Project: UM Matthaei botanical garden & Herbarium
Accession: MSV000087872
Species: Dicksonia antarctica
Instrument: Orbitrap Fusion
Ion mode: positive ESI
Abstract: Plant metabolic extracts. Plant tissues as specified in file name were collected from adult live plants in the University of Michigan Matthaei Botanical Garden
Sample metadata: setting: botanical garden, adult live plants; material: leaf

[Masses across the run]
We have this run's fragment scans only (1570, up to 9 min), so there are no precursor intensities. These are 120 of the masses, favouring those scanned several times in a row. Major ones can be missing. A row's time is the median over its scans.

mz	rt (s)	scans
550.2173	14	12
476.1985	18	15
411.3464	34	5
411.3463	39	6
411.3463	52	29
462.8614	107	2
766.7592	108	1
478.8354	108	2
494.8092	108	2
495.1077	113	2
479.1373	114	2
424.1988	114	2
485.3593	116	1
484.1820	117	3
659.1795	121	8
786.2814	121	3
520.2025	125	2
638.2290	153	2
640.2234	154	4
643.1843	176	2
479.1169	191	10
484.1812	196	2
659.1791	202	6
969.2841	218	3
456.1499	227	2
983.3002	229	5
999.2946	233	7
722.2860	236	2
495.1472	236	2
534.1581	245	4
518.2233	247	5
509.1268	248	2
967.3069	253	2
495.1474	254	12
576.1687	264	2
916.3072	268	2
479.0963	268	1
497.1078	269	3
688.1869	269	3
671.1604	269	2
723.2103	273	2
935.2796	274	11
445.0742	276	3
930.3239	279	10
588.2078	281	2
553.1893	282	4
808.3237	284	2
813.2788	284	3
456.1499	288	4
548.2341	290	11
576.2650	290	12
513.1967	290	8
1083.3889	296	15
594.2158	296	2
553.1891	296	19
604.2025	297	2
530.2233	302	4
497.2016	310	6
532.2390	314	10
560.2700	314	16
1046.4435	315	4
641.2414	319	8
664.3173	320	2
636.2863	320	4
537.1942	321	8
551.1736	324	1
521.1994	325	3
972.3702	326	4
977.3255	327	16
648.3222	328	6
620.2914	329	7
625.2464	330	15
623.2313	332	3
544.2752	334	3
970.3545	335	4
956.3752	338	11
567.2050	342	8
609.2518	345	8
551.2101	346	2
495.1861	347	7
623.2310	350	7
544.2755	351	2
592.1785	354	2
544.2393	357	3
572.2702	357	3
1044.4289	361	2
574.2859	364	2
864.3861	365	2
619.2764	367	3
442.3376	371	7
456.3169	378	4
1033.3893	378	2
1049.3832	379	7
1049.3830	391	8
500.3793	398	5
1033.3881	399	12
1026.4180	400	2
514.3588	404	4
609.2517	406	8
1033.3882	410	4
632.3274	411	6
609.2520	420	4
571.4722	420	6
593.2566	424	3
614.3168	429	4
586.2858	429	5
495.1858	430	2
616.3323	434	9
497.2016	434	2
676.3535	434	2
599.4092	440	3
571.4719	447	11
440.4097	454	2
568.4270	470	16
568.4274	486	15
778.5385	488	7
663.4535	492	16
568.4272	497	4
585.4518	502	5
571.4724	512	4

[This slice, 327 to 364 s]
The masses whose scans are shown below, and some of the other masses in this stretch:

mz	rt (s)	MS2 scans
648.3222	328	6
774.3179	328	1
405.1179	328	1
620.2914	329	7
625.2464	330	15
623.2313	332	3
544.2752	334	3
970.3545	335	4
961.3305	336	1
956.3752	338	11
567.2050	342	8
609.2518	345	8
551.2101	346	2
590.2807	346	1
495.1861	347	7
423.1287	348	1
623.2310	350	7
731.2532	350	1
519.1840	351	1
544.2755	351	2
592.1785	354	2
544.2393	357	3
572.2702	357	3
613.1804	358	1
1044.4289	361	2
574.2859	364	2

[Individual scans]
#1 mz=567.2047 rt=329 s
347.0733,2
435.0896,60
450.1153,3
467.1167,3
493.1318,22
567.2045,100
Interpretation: Tentative formulas, best first: C25H36NaO13+, score 0.50; C22H35N2O15+, score 0.17. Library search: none.

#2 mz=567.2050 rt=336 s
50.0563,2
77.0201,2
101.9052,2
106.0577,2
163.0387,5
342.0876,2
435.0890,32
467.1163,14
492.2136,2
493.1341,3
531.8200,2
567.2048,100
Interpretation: Tentative formulas, best first: C31H35O8S+, score 0.63. Top candidate: [M+H]+ of C31H34O8S. Under C31H35O8S+: peaks explained: 493.1341 C27H25O7S+, 467.1163 C25H23O7S+, 435.0890 C24H19O6S+. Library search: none.

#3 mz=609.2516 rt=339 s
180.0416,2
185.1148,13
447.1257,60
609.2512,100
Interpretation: Tentative composition C28H42NaO13+. Estimated probability 0.54.
Peak assignments: 185.1148 C8H18NaO3+ | 447.1257 C20H24NaO10+ (C8H18O3 lost) | 609.2512 precursor

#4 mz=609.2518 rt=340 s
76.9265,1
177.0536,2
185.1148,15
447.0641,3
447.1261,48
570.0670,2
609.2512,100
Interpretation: Tentative composition C28H42NaO13+. Estimated probability 0.65.
Peak assignments: 185.1148 C8H18NaO3+ | 447.1261 C20H24NaO10+ (C8H18O3 lost) | 609.2512 precursor

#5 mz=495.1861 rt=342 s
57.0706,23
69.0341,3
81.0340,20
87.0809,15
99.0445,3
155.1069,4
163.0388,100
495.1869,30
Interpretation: Ion formula C24H31O11+; adduct and structure open. Estimated probability 0.97.
Peak assignments: 57.0706 C4H9+ | 81.0340 C5H5O+ | 87.0809 C5H11O+ | 495.1869 precursor

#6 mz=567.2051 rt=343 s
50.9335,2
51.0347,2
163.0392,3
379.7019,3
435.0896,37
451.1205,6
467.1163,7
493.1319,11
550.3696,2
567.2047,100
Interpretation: Tentative formulas, best first: C25H36NaO13+, score 0.62. Top candidate: [M+Na]+ of C25H36O13. Under C25H36NaO13+: assigned ions: 493.1319 C21H26NaO12+, 467.1163 C19H24NaO12+, 451.1205 C19H24NaO11+, 435.0896 C18H20NaO11+. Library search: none.

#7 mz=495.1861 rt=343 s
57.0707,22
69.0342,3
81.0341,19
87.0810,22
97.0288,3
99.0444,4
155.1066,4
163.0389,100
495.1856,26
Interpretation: Ion formula C24H31O11+; adduct and structure open. Estimated probability 0.97.
Peak assignments: 57.0707 C4H9+ | 81.0341 C5H5O+ | 87.0810 C5H11O+ | 99.0444 C5H7O2+ | 495.1856 precursor

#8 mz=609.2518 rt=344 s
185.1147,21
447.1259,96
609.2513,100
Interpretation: Tentative composition C28H42NaO13+. Estimated probability 0.52.
Peak assignments: 185.1147 C8H18NaO3+ | 447.1259 C20H24NaO10+ (C8H18O3 lost) | 609.2513 precursor

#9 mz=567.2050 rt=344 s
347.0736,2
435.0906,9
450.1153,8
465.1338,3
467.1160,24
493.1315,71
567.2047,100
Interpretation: Tentative formulas, best first: C20H40O16P+, score 0.47. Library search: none.

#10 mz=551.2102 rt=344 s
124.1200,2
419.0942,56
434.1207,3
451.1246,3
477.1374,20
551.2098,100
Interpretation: Tentative composition C25H36NaO12+. Estimated probability 0.78.
Peak assignments: 419.0942 C18H20NaO10+ (C7H16O2 lost) | 477.1374 C21H26NaO11+ (C4H10O lost) | 551.2098 precursor

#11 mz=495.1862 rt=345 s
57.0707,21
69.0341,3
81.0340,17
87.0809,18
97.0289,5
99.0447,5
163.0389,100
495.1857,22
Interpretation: Ion formula C24H31O11+; adduct and structure open. Estimated probability 0.97.
Peak assignments: 57.0707 C4H9+ | 81.0340 C5H5O+ | 87.0809 C5H11O+ | 97.0289 C5H5O2+ | 99.0447 C5H7O2+ | 495.1857 precursor

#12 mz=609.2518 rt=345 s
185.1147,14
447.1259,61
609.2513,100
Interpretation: Tentative composition C28H42NaO13+. Estimated probability 0.52.
Peak assignments: 185.1147 C8H18NaO3+ | 447.1259 C20H24NaO10+ (C8H18O3 lost) | 609.2513 precursor

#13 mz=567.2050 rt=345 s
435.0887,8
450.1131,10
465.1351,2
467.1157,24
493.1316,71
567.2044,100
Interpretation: Tentative formulas, best first: C25H36NaO13+, score 0.48; C22H35N2O15+, score 0.14. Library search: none.

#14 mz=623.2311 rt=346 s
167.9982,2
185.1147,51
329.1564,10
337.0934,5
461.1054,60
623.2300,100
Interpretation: Tentative composition C28H40NaO14+. Estimated probability 0.56.
Peak assignments: 185.1147 C8H18NaO3+ | 329.1564 C14H26NaO7+ | 337.0934 C16H17O8+ | 461.1054 C20H22NaO11+ (C8H18O3 lost) | 623.2300 precursor

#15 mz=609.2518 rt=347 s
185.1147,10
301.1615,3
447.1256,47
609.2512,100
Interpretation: Tentative composition C28H42NaO13+. Estimated probability 0.52.
Peak assignments: 185.1147 C8H18NaO3+ | 301.1615 C13H26NaO6+ | 447.1256 C20H24NaO10+ (C8H18O3 lost) | 609.2512 precursor

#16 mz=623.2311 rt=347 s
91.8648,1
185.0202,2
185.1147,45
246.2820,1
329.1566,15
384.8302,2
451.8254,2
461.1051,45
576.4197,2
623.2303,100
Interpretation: Tentative composition C28H40NaO14+. Estimated probability 0.56.
Peak assignments: 185.0202 C9H6NaO3+ | 185.1147 C8H18NaO3+ | 329.1566 C14H26NaO7+ | 461.1051 C20H22NaO11+ (C8H18O3 lost) | 623.2303 precursor

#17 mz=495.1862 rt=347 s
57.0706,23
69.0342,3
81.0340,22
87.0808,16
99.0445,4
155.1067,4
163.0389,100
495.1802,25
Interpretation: Ion formula C24H31O11+; adduct and structure open. Estimated probability 0.97.
Peak assignments: 57.0706 C4H9+ | 81.0340 C5H5O+ | 87.0808 C5H11O+ | 99.0445 C5H7O2+ | 155.1067 C9H15O2+

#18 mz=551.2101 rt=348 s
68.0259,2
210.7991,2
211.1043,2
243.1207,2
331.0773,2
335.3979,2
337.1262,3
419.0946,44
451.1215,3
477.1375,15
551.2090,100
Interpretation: Tentative composition C25H36NaO12+. Estimated probability 0.78.
Peak assignments: 243.1207 C10H20NaO5+ | 337.1262 C15H22NaO7+ | 419.0946 C18H20NaO10+ (C7H16O2 lost) | 451.1215 C19H24NaO11+ (C6H12O lost) | 477.1375 C21H26NaO11+ (C4H10O lost) | 551.2090 precursor

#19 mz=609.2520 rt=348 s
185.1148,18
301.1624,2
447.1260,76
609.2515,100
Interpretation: Tentative composition C28H42NaO13+. Estimated probability 0.52.
Peak assignments: 185.1148 C8H18NaO3+ | 447.1260 C20H24NaO10+ (C8H18O3 lost) | 609.2515 precursor

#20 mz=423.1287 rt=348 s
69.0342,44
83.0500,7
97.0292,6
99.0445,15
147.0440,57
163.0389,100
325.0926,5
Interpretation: Tentatively C=C(CCO)C(=O)OCC1OC(OC(=O)C=Cc2ccc(O)c(O)c2)C(O)C(O)C1O or a related isomer (C20H24O11, [M+H-H2O]+). Estimated probability 0.51.
Peak assignments: 69.0342 C4H5O+ | 83.0500 C5H7O+ | 97.0292 C5H5O2+ | 99.0445 C5H7O2+ | 147.0440 C9H7O2+ | 325.0926 C15H17O8+ (C5H6O2 lost)
Possible structures for C20H24O11 [M+H-H2O]+ (probability): C=C(CCO)C(=O)OCC1OC(OC(=O)C=Cc2ccc(O)c(O)c2)C(O)C(O)C1O 41% | other 59%

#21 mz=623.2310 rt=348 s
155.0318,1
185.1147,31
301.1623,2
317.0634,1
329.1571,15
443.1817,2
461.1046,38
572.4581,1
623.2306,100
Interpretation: Tentative composition C28H40NaO14+. Estimated probability 0.56.
Peak assignments: 185.1147 C8H18NaO3+ | 301.1623 C13H26NaO6+ | 329.1571 C14H26NaO7+ | 461.1046 C20H22NaO11+ (C8H18O3 lost) | 623.2306 precursor

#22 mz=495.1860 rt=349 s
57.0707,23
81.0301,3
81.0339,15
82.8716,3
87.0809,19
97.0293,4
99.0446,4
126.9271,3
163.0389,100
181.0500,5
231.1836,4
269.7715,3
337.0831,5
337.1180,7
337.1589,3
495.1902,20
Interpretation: Ion formula C24H31O11+; adduct and structure open. Estimated probability 0.97.
Peak assignments: 57.0707 C4H9+ | 81.0339 C5H5O+ | 87.0809 C5H11O+ | 99.0446 C5H7O2+ | 181.0500 C9H9O4+ | 495.1902 precursor

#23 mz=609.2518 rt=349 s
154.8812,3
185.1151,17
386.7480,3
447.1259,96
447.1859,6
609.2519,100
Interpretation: Tentative composition C28H42NaO13+. Estimated probability 0.66.
Peak assignments: 185.1151 C8H18NaO3+ | 447.1259 C20H24NaO10+ (C8H18O3 lost) | 609.2519 precursor

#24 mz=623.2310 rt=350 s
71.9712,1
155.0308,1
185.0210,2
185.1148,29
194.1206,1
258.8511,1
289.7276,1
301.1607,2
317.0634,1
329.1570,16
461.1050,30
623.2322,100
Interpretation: Tentative composition C28H40NaO14+. Estimated probability 0.56.
Peak assignments: 155.0308 C5H8NaO4+ | 185.0210 C9H6NaO3+ | 185.1148 C8H18NaO3+ | 317.0634 C14H14NaO7+ | 329.1570 C14H26NaO7+ | 461.1050 C20H22NaO11+ (C8H18O3 lost) | 623.2322 precursor

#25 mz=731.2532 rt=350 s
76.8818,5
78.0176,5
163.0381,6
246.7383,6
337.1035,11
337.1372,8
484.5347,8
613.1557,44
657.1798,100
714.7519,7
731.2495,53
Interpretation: Tentative composition C34H44NaO16+. Estimated probability 0.62.
Peak assignments: 337.1035 C18H18NaO5+ | 613.1557 C28H30NaO14+ (C6H14O2 lost) | 657.1798 C30H34NaO15+ (C4H10O lost) | 731.2495 precursor

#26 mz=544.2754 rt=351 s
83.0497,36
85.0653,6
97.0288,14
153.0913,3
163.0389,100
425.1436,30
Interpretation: Ion C26H42NO11+, likely [M+NH4]+ of C26H38O11; structure open. Estimated probability 0.82.
Peak assignments: 83.0497 C5H7O+ | 85.0653 C5H9O+ | 97.0288 C5H5O2+

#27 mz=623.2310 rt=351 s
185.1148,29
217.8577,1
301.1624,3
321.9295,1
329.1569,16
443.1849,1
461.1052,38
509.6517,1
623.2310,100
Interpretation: Tentative composition C28H40NaO14+. Estimated probability 0.56.
Peak assignments: 185.1148 C8H18NaO3+ | 301.1624 C13H26NaO6+ | 329.1569 C14H26NaO7+ | 461.1052 C20H22NaO11+ (C8H18O3 lost) | 623.2310 precursor

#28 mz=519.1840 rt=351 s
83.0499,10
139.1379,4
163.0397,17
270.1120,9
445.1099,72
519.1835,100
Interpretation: Tentative composition C24H32NaO11+. Estimated probability 0.83.
Peak assignments: 83.0499 C5H7O+ | 445.1099 C20H22NaO10+ (C4H10O lost) | 519.1835 precursor

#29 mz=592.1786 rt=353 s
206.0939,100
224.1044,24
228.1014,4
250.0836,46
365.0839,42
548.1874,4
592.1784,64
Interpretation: Tentative formulas, best first: C29H31NNaO11+, score 0.46. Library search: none.

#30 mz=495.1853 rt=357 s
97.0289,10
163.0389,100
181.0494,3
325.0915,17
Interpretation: Ion formula C24H31O11+; adduct and structure open. Estimated probability 0.97.
Peak assignments: 97.0289 C5H5O2+ | 325.0915 C15H17O8+ (C9H14O3 lost)

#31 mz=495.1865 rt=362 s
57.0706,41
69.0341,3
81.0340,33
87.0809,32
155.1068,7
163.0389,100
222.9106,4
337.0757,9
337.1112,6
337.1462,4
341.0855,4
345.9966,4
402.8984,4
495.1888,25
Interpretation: Ion formula C24H31O11+; adduct and structure open. Estimated probability 0.97.
Peak assignments: 57.0706 C4H9+ | 81.0340 C5H5O+ | 87.0809 C5H11O+ | 155.1068 C9H15O2+ | 337.0757 C12H17O11+ (C12H14 lost) | 495.1888 precursor

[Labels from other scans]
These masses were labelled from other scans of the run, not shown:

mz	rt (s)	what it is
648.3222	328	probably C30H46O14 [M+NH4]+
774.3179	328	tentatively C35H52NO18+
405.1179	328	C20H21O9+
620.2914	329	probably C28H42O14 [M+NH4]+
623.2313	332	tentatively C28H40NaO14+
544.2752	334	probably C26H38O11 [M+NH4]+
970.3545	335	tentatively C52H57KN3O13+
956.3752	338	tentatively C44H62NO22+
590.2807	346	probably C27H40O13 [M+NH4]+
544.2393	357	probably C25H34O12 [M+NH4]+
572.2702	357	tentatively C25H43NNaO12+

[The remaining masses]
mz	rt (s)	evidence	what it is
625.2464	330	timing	probably [M+Na]+ of the molecule that gives 620.2914 (C28H42O14)
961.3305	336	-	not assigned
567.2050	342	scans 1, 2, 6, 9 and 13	not assigned
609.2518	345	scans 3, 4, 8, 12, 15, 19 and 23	tentatively C28H42NaO13+
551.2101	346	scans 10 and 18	tentatively C25H36NaO12+
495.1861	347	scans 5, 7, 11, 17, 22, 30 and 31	C24H31O11+
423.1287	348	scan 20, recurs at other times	tentatively C=C(CCO)C(=O)OCC1OC(OC(=O)C=Cc2ccc(O)c(O)c2)C(O)C(O)C1O or an isomer, C20H24O11 [M+H-H2O]+ (perhaps background, or a peak's tail)
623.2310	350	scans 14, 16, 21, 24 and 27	tentatively C28H40NaO14+
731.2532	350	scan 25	tentatively C34H44NaO16+
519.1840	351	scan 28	tentatively C24H32NaO11+
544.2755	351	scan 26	probably C26H38O11 [M+NH4]+
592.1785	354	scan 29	not assigned
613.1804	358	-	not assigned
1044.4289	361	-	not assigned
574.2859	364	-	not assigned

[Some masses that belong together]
- At 329 s, 2 masses probably come from one molecule, C28H42O14: 620.2914 [M+NH4]+ and 625.2464 [M+Na]+.